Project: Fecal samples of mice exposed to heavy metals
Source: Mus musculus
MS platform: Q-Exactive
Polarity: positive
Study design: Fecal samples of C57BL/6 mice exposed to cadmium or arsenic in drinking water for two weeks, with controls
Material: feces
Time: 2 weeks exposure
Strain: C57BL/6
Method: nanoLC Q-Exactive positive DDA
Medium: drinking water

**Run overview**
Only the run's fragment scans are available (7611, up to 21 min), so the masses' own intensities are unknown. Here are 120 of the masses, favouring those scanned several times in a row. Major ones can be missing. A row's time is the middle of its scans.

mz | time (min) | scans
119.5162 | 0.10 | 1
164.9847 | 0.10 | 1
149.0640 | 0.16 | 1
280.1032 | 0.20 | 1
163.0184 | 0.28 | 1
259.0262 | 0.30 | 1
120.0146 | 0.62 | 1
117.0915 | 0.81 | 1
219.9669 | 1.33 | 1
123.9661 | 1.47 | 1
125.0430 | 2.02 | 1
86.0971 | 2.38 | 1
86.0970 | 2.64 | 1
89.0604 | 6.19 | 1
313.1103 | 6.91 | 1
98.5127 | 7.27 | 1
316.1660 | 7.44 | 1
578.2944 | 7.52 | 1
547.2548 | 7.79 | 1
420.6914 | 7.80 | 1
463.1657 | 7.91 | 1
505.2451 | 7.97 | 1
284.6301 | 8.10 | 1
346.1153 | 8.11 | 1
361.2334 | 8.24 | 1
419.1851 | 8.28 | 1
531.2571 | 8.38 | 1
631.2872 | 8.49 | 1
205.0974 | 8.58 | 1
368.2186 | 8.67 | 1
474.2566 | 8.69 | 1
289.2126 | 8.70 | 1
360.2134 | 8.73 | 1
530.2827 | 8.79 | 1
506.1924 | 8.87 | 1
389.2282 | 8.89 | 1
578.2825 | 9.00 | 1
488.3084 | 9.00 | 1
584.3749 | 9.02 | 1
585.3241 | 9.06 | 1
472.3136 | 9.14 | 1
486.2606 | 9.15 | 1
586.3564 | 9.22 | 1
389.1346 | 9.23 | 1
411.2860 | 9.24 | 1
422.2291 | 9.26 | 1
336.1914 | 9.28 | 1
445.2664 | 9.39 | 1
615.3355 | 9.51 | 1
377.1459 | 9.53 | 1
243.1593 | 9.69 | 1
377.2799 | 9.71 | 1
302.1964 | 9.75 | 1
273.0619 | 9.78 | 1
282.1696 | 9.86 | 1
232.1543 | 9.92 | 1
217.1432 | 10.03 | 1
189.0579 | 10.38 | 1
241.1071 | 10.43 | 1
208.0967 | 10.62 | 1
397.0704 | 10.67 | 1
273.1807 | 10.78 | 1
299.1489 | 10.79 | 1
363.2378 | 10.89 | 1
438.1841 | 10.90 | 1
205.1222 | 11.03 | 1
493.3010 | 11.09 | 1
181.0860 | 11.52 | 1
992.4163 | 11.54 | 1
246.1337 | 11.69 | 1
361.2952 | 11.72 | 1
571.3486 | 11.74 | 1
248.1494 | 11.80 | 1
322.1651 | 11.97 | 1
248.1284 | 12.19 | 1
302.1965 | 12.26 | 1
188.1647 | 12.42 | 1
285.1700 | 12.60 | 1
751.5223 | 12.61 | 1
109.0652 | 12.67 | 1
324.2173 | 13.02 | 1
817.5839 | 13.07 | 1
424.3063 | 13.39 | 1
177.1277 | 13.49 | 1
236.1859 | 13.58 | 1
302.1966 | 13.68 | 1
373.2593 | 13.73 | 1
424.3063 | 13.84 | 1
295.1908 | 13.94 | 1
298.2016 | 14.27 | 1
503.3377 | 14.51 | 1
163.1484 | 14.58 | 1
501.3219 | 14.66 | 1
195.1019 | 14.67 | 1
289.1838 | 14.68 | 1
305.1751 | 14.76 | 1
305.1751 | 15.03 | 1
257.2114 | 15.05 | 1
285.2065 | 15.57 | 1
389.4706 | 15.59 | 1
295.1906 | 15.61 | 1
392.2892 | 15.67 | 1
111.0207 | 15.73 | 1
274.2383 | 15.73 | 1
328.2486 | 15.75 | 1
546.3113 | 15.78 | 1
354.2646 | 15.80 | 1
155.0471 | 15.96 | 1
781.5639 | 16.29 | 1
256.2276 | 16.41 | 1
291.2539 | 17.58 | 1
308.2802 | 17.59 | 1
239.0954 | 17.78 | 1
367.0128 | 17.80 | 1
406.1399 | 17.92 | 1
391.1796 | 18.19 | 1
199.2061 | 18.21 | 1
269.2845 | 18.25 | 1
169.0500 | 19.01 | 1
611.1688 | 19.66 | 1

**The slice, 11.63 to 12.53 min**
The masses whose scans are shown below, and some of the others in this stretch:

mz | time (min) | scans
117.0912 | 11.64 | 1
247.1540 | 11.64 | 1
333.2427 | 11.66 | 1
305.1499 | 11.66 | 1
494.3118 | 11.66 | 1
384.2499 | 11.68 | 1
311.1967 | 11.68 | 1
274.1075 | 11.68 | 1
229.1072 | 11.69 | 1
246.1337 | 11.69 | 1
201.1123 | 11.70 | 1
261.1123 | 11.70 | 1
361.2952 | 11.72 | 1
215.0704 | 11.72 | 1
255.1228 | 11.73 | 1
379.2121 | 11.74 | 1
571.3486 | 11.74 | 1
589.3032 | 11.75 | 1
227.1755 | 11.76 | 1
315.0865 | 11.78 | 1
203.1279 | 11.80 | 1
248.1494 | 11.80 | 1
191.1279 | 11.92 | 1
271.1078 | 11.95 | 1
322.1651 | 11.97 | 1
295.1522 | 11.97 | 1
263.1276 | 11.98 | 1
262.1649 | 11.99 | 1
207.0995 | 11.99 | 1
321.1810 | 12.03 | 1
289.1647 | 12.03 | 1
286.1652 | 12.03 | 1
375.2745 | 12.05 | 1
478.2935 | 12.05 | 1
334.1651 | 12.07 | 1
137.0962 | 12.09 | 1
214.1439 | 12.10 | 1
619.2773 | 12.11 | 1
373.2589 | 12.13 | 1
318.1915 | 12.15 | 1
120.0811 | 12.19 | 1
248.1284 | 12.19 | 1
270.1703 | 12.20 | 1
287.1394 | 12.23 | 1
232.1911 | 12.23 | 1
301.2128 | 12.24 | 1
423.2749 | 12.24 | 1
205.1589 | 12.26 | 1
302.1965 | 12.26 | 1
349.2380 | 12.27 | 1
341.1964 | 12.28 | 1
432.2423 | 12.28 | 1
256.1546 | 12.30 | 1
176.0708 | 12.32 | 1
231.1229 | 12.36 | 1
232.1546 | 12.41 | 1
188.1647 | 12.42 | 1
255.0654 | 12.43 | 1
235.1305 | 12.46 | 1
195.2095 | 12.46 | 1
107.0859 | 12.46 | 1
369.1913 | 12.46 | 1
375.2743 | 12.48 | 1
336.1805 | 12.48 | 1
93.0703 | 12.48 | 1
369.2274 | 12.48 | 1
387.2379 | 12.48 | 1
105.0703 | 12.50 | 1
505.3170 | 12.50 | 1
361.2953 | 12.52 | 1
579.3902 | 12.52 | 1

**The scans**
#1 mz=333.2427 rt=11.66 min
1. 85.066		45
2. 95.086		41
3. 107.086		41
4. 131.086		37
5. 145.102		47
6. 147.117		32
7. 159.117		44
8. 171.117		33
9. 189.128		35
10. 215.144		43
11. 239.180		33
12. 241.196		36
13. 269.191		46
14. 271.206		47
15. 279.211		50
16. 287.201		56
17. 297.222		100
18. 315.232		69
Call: Ion C21H33O3+, likely [M+H]+ of C21H32O3; structure open. Confidence 0.85. Class: Steroids and steroid derivatives.
Annotated peaks:
- 85.066 C5H9O+
- 95.086 C7H11+
- 107.086 C8H11+
- 131.086 C10H11+
- 145.102 C11H13+
- 147.117 C11H15+
- 159.117 C12H15+
- 171.117 C13H15+
- 189.128 C13H17O+
- 215.144 C15H19O+
- 239.180 C18H23+
- 241.196 C18H25+ (C3H8O3 lost)
- 269.191 C19H25O+
- 271.206 C19H27O+ (C2H6O2 lost)
- 279.211 C21H27+ (3 H2O lost)
- 287.201 C19H27O2+ (C2H6O lost)
- 297.222 C21H29O+ (2 H2O lost)
- 315.232 C21H31O2+ (H2O lost)

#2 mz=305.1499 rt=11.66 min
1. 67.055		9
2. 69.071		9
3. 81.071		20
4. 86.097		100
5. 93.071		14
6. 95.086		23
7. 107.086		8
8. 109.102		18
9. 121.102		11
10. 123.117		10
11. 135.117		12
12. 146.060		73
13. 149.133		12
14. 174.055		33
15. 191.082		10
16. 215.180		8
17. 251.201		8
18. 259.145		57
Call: Ion C16H21N2O4+, likely [M+H]+ of C16H20N2O4; structure open. Confidence 0.97. Class: Carboxylic acids and derivatives.
Ranked candidates for C16H20N2O4 [M+H]+:
- 0.12 CCC(C)C(NC(=O)CC1C(=O)Nc2ccccc21)C(=O)O (in silico)
- 0.88 none of these
Annotated peaks:
- 67.055 C5H7+
- 69.071 C5H9+
- 81.071 C6H9+
- 86.097 C5H12N+
- 93.071 C7H9+
- 95.086 C7H11+
- 107.086 C8H11+
- 109.102 C8H13+
- 121.102 C9H13+
- 123.117 C9H15+
- 135.117 C10H15+
- 146.060 C9H8NO+
- 149.133 C11H17+
- 174.055 C10H8NO2+
- 191.082 C10H11N2O2+
- 259.145 C15H19N2O2+ (CH2O2 lost)

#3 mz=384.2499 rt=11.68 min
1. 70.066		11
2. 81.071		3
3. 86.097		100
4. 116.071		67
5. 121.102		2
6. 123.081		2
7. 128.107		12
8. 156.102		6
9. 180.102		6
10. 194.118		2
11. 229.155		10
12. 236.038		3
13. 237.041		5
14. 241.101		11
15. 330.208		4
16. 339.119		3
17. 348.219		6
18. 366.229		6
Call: Ion C19H34N3O5+, likely [M+H]+ of C19H33N3O5; structure open. Confidence 0.96. Class: Carboxylic acids and derivatives.
Ranked candidates for C19H33N3O5 [M+H]+:
- 0.06 CCC(C)C(NC(C)=O)C(=O)NC(C(=O)N1CCCC1C(=O)O)C(C)CC (in silico)
- 0.05 CCC(C)C(NC(C)=O)C(=O)NC(CC(C)C)C(=O)N1CCCC1C(=O)O (in silico)
- 0.89 none of these
Annotated peaks:
- 70.066 C4H8N+
- 86.097 C5H12N+
- 116.071 C5H10NO2+
- 128.107 C7H14NO+
- 156.102 C8H14NO2+
- 180.102 C10H14NO2+
- 229.155 C11H21N2O3+

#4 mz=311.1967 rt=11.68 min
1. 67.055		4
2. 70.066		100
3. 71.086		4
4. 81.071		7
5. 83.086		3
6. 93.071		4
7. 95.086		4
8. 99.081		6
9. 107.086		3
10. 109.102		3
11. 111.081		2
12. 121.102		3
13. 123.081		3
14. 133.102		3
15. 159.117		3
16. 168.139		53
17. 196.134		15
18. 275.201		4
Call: Ion C16H27N2O4+, likely [M+H]+ of C16H26N2O4; structure open. Confidence 0.96. Class: Carboxylic acids and derivatives.
Ranked candidates for C16H26N2O4 [M+H]+:
- 0.16 CCCCCC(=O)N1CCCC1C(=O)N1CCCC1C(=O)O (in silico)
- 0.84 none of these
Annotated peaks:
- 70.066 C4H8N+
- 71.086 C5H11+
- 81.071 C6H9+
- 99.081 C6H11O+
- 168.139 C10H18NO+
- 196.134 C11H18NO2+

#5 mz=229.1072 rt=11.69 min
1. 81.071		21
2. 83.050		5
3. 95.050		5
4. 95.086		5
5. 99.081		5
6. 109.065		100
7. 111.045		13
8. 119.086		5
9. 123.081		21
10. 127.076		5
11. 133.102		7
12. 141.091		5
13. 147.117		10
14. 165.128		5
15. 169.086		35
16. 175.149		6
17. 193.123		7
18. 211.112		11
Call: Ion C11H17O5+, likely [M+H]+ of C11H16O5; structure open. Confidence 0.93.
Annotated peaks:
- 81.071 C6H9+
- 83.050 C5H7O+
- 95.050 C6H7O+
- 95.086 C7H11+
- 99.081 C6H11O+
- 109.065 C7H9O+
- 111.045 C6H7O2+
- 119.086 C9H11+
- 123.081 C8H11O+
- 127.076 C7H11O2+
- 133.102 C10H13+ (CH4O5 lost)
- 141.091 C8H13O2+ (C3H4O3 lost)
- 169.086 C9H13O3+ (C2H4O2 lost)

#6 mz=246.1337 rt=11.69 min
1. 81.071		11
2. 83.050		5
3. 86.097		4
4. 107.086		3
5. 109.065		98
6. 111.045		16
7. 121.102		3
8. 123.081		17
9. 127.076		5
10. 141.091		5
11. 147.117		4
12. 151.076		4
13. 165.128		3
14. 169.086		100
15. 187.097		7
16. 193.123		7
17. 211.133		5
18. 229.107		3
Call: Elutes with scan 5, and together they fit one molecule, C11H16O5, as [M+H]+ there and [M+NH4]+ here. That would make the ion C11H20NO5+.
Annotated peaks:
- 81.071 C6H9+
- 83.050 C5H7O+
- 109.065 C7H9O+
- 111.045 C6H7O2+
- 123.081 C8H11O+
- 127.076 C7H11O2+
- 141.091 C8H13O2+
- 151.076 C9H11O2+
- 169.086 C9H13O3+ (C2H7NO2 lost)
- 187.097 C9H15O4+ (C2H5NO lost)

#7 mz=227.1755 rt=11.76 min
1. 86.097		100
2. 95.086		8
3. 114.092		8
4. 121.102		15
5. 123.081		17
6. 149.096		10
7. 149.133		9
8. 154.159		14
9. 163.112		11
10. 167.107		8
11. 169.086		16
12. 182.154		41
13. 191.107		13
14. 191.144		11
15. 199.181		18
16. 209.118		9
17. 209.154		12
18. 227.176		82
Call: Ion C12H23N2O2+, likely [M+H]+ of C12H22N2O2; structure open. Confidence 0.98. Class: Carboxylic acids and derivatives.
Ranked candidates for C12H22N2O2 [M+H]+:
- 0.28 Cyclo(L-leucyl-leucyl), CC(C)CC1NC(=O)C(CC(C)C)NC1=O
- 0.18 Cyclo-(Leu-Ile), CCC(C)C1N=C(O)C(CC(C)C)N=C1O
- 0.05 cyclo(L-isoleucyl-isoleucyl), CCC(C)C1NC(=O)C(C(C)CC)NC1=O
- 0.03 3,3,6,6-tetraethylpiperazine-2,5-dione, CCC1(CC)NC(=O)C(CC)(CC)NC1=O
- 0.46 none of these
Annotated peaks:
- 86.097 C5H12N+
- 95.086 C7H11+
- 114.092 C6H12NO+
- 121.102 C9H13+
- 123.081 C8H11O+
- 149.096 C10H13O+
- 149.133 C11H17+ (CH6N2O2 lost)
- 154.159 C10H20N+ (C2H3NO2 lost)
- 163.112 C11H15O+
- 167.107 C10H15O2+ (C2H8N2 lost)
- 182.154 C11H20NO+ (CH3NO lost)
- 199.181 C11H23N2O+ (CO lost)
- 227.176 C12H23N2O2+ precursor

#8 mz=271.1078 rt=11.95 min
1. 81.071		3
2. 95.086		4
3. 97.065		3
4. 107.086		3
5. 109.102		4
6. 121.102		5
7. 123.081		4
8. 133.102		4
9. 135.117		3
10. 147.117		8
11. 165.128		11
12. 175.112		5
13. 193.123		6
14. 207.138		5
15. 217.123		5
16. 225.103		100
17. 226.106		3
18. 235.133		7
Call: Ion C15H15N2O3+, likely [M+H]+ of C15H14N2O3; structure open. Confidence 0.77.
Annotated peaks:
- 95.086 C7H11+
- 175.112 C12H15O+ (C3N2O2 lost)
- 225.103 C14H13N2O+ (CH2O2 lost)

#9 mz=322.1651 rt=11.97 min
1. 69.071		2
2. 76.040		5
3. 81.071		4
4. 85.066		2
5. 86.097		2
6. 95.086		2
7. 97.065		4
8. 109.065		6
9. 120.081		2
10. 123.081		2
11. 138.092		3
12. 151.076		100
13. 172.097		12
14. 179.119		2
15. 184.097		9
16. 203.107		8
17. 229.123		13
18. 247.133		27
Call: Ion C17H24NO5+, likely [M+H]+ of C17H23NO5; structure open. Confidence 0.98. Class: Carboxylic acids and derivatives.
Ranked candidates for C17H23NO5 [M+H]+:
- 0.22 Cc1c(O)cc2c(c1C)OC(C)(CCC(=O)NCC(=O)O)CC2 (in silico)
- 0.78 none of these
Annotated peaks:
- 76.040 C2H6NO2+
- 109.065 C7H9O+
- 151.076 C9H11O2+
- 172.097 C8H14NO3+
- 184.097 C9H14NO3+
- 203.107 C13H15O2+
- 229.123 C15H17O2+ (C2H7NO3 lost)
- 247.133 C15H19O3+ (C2H5NO2 lost)

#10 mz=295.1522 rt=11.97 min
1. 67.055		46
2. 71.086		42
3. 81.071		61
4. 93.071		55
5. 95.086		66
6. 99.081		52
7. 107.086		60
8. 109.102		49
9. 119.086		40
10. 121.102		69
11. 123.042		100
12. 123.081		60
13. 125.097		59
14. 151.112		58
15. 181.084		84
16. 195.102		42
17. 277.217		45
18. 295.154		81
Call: The ion is C14H24NaO5+. Another ion of the same compound would help confirm this. Confidence 0.97.
Annotated peaks:
- 67.055 C5H7+
- 71.086 C5H11+
- 81.071 C6H9+
- 93.071 C7H9+
- 95.086 C7H11+
- 99.081 C6H11O+
- 107.086 C8H11+
- 109.102 C8H13+
- 119.086 C9H11+
- 121.102 C9H13+
- 123.042 C5H8NaO2+
- 123.081 C8H11O+
- 125.097 C8H13O+
- 151.112 C10H15O+
- 181.084 C8H14NaO3+
- 195.102 C11H15O3+
- 295.154 C14H24NaO5+ precursor

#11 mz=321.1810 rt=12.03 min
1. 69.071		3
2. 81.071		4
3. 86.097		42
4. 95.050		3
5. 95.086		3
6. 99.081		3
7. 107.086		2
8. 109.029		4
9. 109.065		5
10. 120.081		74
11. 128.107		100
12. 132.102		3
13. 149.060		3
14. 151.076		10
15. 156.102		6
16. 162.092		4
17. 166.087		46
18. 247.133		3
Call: Level 3: related to the [M+H]+ ion of Valylphenylalanine, CC(C)C(N)C(=O)NC(Cc1ccccc1)C(=O)O, with +C3H4O (+56.0262 Da). Ion C17H25N2O4+, neutral C17H24N2O4. The link is tentative.
Annotated peaks:
- 81.071 C6H9+
- 120.081 C8H10N+
- 128.107 C7H14NO+
- 149.060 C9H9O2+
- 166.087 C9H12NO2+

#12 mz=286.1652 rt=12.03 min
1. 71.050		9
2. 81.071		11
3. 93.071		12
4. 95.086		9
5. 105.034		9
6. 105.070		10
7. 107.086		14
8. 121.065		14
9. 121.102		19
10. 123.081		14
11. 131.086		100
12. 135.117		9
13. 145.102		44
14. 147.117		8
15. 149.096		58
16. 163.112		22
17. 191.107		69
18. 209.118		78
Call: Ion C14H24NO5+, likely [M+NH4]+ of C14H20O5; structure open. Confidence 0.95.
Annotated peaks:
- 71.050 C4H7O+
- 81.071 C6H9+
- 93.071 C7H9+
- 95.086 C7H11+
- 105.034 C7H5O+
- 105.070 C8H9+
- 107.086 C8H11+
- 121.065 C8H9O+
- 121.102 C9H13+
- 123.081 C8H11O+
- 131.086 C10H11+
- 135.117 C10H15+
- 145.102 C11H13+
- 147.117 C11H15+
- 149.096 C10H13O+
- 163.112 C11H15O+
- 191.107 C12H15O2+
- 209.118 C12H17O3+ (C2H7NO2 lost)

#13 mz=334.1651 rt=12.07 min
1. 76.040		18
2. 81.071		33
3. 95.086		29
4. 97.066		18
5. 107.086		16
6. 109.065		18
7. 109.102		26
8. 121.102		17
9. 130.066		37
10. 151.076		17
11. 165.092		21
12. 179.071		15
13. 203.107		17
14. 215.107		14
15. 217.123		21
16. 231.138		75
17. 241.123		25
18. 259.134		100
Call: Ion C18H24NO5+, likely [M+H]+ of C18H23NO5; structure open. Confidence 0.72.
Annotated peaks:
- 76.040 C2H6NO2+
- 81.071 C6H9+
- 95.086 C7H11+
- 97.066 C6H9O+
- 107.086 C8H11+
- 109.065 C7H9O+
- 109.102 C8H13+
- 121.102 C9H13+
- 130.066 C9H8N+
- 151.076 C9H11O2+
- 165.092 C10H13O2+
- 179.071 C10H11O3+
- 203.107 C13H15O2+
- 215.107 C14H15O2+
- 217.123 C14H17O2+
- 231.138 C15H19O2+
- 241.123 C16H17O2+ (C2H7NO3 lost)
- 259.134 C16H19O3+ (C2H5NO2 lost)

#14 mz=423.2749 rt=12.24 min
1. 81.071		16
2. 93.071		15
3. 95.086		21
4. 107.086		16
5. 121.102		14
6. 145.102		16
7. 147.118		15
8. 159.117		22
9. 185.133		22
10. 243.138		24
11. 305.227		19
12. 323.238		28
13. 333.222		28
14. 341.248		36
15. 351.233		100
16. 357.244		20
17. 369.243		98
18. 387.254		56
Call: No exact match. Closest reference: 3-alpha-7-beta-12-keto, CC(CCC(=O)O)C1CCC2C3C(O)CC4CC(O)CCC4(C)C3CC(=O)C12C ([M+H]+ 407.2792), shifted by +15.9949 (+O). Likely C24H38O6, observed as [M+H]+. The link is tentative.
Annotated peaks:
- 81.071 C6H9+
- 93.071 C7H9+
- 95.086 C7H11+
- 107.086 C8H11+
- 121.102 C9H13+
- 145.102 C11H13+
- 147.118 C11H15+
- 159.117 C12H15+
- 185.133 C14H17+
- 323.238 C23H31O+
- 333.222 C24H29O+
- 341.248 C23H33O2+
- 351.233 C24H31O2+
- 369.243 C24H33O3+ (3 H2O lost)
- 387.254 C24H35O4+ (2 H2O lost)

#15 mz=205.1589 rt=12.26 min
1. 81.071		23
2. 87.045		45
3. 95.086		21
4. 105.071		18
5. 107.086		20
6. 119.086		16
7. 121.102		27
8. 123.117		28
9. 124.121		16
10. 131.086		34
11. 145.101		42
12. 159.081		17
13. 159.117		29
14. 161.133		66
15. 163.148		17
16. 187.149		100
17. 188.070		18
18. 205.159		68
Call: The ion is C14H21O+. Confidence 1.00.
Annotated peaks:
- 81.071 C6H9+
- 95.086 C7H11+
- 105.071 C8H9+
- 107.086 C8H11+ (C6H10O lost)
- 119.086 C9H11+ (C5H10O lost)
- 121.102 C9H13+ (C5H8O lost)
- 123.117 C9H15+ (C5H6O lost)
- 131.086 C10H11+ (C4H10O lost)
- 145.101 C11H13+ (C3H8O lost)
- 159.117 C12H15+ (C2H6O lost)
- 161.133 C12H17+ (C2H4O lost)
- 163.148 C12H19+ (C2H2O lost)
- 187.149 C14H19+ (H2O lost)
- 205.159 C14H21O+ precursor

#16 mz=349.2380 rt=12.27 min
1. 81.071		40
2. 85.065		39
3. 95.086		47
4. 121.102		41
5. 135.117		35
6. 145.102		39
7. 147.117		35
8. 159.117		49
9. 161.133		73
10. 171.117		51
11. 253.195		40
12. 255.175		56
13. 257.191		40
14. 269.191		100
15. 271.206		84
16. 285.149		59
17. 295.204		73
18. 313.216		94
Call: Ion C21H33O4+, likely [M+H]+ of C21H32O4; structure open. Confidence 0.75.
Ranked candidates for C21H32O4 [M+H]+:
- 0.27 Alfadolone, CC12CC(=O)C3C(CCC4CC(O)CCC43C)C1CCC2C(=O)CO
- 0.15 CC(=O)C1(O)CCC2C3CCC4CC(O)CCC4(C)C3C(=O)CC21C
- 0.04 CC(=O)OC1(O)CCC2(C)C(CCC3C4CCC(=O)C4(C)CCC32)C1
- 0.54 none of these
Annotated peaks:
- 81.071 C6H9+
- 85.065 C5H9O+
- 95.086 C7H11+
- 121.102 C9H13+
- 135.117 C10H15+
- 145.102 C11H13+
- 147.117 C11H15+
- 159.117 C12H15+
- 161.133 C12H17+
- 171.117 C13H15+
- 253.195 C19H25+
- 255.175 C18H23O+
- 257.191 C18H25O+ (C3H8O3 lost)
- 269.191 C19H25O+
- 271.206 C19H27O+ (C2H6O3 lost)
- 313.216 C21H29O2+ (2 H2O lost)

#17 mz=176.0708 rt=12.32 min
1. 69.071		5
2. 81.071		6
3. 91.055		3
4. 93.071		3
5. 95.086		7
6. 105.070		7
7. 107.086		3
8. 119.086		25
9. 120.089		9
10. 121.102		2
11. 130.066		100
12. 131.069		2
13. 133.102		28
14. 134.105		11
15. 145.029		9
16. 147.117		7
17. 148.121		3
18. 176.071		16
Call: [M+H]+ of C10H9NO2; best candidate, uncertain: Indole-3-acetic acid, O=C(O)Cc1c[nH]c2ccccc12. Confidence 0.60. Class: Indoles and derivatives.
Ranked candidates for C10H9NO2 [M+H]+:
- 0.60 Indole-3-acetic acid, O=C(O)Cc1c[nH]c2ccccc12
- 0.40 none of these
Annotated peaks:
- 105.070 C8H9+ (C2HNO2 lost)
- 130.066 C9H8N+ (CH2O2 lost)
- 145.029 C9H5O2+ (CH5N lost)
- 176.071 C10H10NO2+ precursor

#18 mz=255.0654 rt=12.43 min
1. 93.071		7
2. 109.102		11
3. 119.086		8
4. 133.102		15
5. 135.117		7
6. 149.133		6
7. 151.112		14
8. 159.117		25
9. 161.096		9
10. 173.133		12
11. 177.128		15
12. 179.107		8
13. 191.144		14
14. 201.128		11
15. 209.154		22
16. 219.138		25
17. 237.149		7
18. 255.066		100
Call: By mass alone: 93.071 C7H9+.

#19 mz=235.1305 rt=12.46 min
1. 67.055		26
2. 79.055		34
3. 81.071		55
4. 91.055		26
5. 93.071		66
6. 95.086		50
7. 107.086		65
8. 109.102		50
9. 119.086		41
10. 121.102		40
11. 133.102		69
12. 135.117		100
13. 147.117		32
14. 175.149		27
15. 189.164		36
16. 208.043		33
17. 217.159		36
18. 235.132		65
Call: By mass alone: 135.117 C10H15+, 121.102 C9H13+, 109.102 C8H13+, 107.086 C8H11+, 95.086 C7H11+, 93.071 C7H9+, 81.071 C6H9+, 79.055 C6H7+, 67.055 C5H7+. Candidate ion formulas, none certain: C12H20NaO3+, score 0.13.

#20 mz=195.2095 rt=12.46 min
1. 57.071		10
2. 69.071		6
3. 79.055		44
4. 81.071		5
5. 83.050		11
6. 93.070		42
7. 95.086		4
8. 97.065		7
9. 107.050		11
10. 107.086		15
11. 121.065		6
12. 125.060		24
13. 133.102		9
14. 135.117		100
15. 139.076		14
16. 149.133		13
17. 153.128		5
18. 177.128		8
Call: By mass alone: 81.071 C6H9+.

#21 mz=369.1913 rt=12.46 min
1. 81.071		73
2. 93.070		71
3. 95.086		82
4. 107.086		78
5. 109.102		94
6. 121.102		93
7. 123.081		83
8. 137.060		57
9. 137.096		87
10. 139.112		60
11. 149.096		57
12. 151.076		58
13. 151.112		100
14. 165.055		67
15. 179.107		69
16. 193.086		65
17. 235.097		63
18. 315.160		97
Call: Ion C19H29O7+, likely [M+H]+ of C19H28O7; structure open. Confidence 0.85.
Annotated peaks:
- 81.071 C6H9+
- 93.070 C7H9+
- 95.086 C7H11+
- 107.086 C8H11+
- 109.102 C8H13+
- 121.102 C9H13+
- 123.081 C8H11O+
- 137.060 C8H9O2+
- 137.096 C9H13O+
- 139.112 C9H15O+
- 149.096 C10H13O+
- 151.076 C9H11O2+
- 151.112 C10H15O+
- 165.055 C9H9O3+
- 179.107 C11H15O2+
- 193.086 C11H13O3+
- 235.097 C13H15O4+
- 315.160 C19H23O4+ (3 H2O lost)

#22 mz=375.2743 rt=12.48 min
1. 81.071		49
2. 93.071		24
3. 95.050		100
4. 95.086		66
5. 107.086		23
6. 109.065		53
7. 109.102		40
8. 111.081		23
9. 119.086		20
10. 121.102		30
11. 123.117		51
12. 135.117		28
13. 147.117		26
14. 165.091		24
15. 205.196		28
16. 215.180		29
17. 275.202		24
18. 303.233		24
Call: Ion C20H39O6+, likely [M+H]+ of C20H38O6; structure open. Confidence 0.83.
Annotated peaks:
- 81.071 C6H9+
- 93.071 C7H9+
- 95.050 C6H7O+
- 95.086 C7H11+
- 107.086 C8H11+
- 109.065 C7H9O+
- 109.102 C8H13+
- 111.081 C7H11O+
- 119.086 C9H11+
- 121.102 C9H13+
- 123.117 C9H15+
- 135.117 C10H15+
- 147.117 C11H15+
- 165.091 C10H13O2+
- 205.196 C15H25+
- 275.202 C18H27O2+
- 303.233 C20H31O2+

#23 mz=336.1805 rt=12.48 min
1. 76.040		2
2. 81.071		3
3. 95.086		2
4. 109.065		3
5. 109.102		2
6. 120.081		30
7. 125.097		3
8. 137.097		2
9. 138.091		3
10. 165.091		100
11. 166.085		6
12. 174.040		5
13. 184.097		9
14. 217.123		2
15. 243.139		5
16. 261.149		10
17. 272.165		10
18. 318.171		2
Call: Tentatively alpha-CEHC glycine, Cc1c(C)c2c(c(C)c1O)CCC(C)(CCC(=O)NCC(=O)O)O2 or a related isomer (C18H25NO5, [M+H]+). Confidence 0.50.
Ranked candidates for C18H25NO5 [M+H]+:
- 0.28 alpha-CEHC glycine, Cc1c(C)c2c(c(C)c1O)CCC(C)(CCC(=O)NCC(=O)O)O2
- 0.72 none of these
Annotated peaks:
- 120.081 C8H10N+
- 165.091 C10H13O2+
- 174.040 C6H8NO5+
- 184.097 C9H14NO3+
- 243.139 C16H19O2+ (C2H7NO3 lost)
- 261.149 C16H21O3+ (C2H5NO2 lost)
- 272.165 C17H22NO2+ (CH2O2 + H2O lost)

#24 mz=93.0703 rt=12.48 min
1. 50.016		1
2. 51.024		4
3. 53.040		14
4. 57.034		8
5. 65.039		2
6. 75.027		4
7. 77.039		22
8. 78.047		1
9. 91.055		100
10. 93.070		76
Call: The ion is C7H9+.

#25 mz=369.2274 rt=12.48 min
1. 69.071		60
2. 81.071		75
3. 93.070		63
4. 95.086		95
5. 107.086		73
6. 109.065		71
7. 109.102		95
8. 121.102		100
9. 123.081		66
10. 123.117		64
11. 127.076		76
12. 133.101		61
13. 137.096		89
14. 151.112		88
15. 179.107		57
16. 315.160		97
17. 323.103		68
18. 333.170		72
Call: Ion C20H33O6+, likely [M+H]+ of C20H32O6; structure open. Confidence 0.81.
Annotated peaks:
- 69.071 C5H9+
- 81.071 C6H9+
- 93.070 C7H9+
- 95.086 C7H11+
- 107.086 C8H11+
- 109.065 C7H9O+
- 109.102 C8H13+
- 121.102 C9H13+
- 123.081 C8H11O+
- 123.117 C9H15+
- 127.076 C7H11O2+
- 133.101 C10H13+
- 137.096 C9H13O+
- 151.112 C10H15O+
- 179.107 C11H15O2+

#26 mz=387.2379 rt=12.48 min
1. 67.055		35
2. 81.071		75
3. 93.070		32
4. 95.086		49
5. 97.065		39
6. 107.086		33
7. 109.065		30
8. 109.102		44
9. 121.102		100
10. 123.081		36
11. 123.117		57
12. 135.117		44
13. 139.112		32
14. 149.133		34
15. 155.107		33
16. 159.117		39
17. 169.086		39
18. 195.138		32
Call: By mass alone: 159.117 C12H15+, 149.133 C11H17+, 135.117 C10H15+, 123.117 C9H15+, 121.102 C9H13+, 109.102 C8H13+, 109.065 C7H9O+, 107.086 C8H11+, 97.065 C6H9O+, 95.086 C7H11+, 93.070 C7H9+, 81.071 C6H9+, 67.055 C5H7+.

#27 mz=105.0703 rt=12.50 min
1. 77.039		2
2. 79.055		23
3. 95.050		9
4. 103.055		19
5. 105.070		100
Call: The ion is C8H9+.

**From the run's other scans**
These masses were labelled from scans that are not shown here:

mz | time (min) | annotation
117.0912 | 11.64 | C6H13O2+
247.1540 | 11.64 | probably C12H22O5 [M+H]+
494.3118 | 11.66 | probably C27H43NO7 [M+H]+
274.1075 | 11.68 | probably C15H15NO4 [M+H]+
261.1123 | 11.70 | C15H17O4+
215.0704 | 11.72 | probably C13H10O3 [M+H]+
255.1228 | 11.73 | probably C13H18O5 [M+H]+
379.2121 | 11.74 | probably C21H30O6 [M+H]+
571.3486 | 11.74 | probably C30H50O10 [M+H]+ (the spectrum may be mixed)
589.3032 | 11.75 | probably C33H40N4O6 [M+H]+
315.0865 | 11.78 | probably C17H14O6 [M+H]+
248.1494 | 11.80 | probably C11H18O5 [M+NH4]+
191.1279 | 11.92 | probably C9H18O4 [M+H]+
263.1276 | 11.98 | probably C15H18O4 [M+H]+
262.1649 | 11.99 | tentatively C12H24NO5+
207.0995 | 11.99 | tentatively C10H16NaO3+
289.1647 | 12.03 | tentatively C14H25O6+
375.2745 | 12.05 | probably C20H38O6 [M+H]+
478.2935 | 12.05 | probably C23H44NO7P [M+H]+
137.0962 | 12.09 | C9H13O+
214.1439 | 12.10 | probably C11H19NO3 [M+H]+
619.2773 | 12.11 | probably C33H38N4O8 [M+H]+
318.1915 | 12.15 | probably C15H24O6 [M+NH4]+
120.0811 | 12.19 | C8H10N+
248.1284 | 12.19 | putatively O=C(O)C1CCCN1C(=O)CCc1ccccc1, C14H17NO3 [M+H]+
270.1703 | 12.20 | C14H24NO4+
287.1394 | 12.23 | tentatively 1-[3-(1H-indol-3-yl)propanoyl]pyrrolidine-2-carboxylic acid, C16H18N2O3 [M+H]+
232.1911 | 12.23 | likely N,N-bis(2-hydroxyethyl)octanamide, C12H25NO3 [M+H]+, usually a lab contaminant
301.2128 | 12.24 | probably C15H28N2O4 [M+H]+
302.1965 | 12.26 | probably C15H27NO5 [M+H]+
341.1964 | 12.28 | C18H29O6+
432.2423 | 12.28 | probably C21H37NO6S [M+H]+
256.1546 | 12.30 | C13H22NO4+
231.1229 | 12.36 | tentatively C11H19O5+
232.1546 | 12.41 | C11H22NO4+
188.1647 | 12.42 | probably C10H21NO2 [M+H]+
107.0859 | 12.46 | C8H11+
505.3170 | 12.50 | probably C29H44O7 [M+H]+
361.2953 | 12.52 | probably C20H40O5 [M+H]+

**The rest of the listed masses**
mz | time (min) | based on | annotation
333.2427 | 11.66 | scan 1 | probably C21H32O3 [M+H]+
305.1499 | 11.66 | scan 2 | probably C16H20N2O4 [M+H]+
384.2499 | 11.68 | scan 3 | probably C19H33N3O5 [M+H]+
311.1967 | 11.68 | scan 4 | probably C16H26N2O4 [M+H]+
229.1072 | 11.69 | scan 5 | probably C11H16O5 [M+H]+
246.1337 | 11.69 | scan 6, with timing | probably [M+NH4]+ of the molecule that gives 229.1072 (C11H16O5)
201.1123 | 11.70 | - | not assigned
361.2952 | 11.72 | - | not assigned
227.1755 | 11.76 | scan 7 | probably C12H22N2O2 [M+H]+
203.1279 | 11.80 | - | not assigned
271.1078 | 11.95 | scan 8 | probably C15H14N2O3 [M+H]+
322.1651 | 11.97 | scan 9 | probably C17H23NO5 [M+H]+
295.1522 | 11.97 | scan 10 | probably C14H24NaO5+
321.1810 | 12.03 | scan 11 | probably C17H24N2O4 [M+H]+
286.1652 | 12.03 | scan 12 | probably C14H20O5 [M+NH4]+
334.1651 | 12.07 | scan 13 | probably C18H23NO5 [M+H]+
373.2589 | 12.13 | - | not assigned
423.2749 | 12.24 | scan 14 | probably C24H38O6 [M+H]+
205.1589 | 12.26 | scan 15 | C14H21O+
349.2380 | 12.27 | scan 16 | probably C21H32O4 [M+H]+
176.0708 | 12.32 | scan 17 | tentatively Indole-3-acetic acid, C10H9NO2 [M+H]+
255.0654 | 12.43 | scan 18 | not assigned
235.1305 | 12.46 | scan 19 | not assigned
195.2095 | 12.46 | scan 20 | not assigned
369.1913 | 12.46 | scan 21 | probably C19H28O7 [M+H]+
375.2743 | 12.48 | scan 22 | probably C20H38O6 [M+H]+
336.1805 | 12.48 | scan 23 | tentatively alpha-CEHC glycine or an isomer, C18H25NO5 [M+H]+
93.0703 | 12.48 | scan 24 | probably C7H9+
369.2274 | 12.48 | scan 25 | probably C20H32O6 [M+H]+
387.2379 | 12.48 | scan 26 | not assigned
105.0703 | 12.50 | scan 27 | probably C8H9+
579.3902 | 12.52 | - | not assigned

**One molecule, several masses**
- At 11.69 min, 2 masses probably come from one molecule, C11H16O5: 229.1072 [M+H]+ and 246.1337 [M+NH4]+.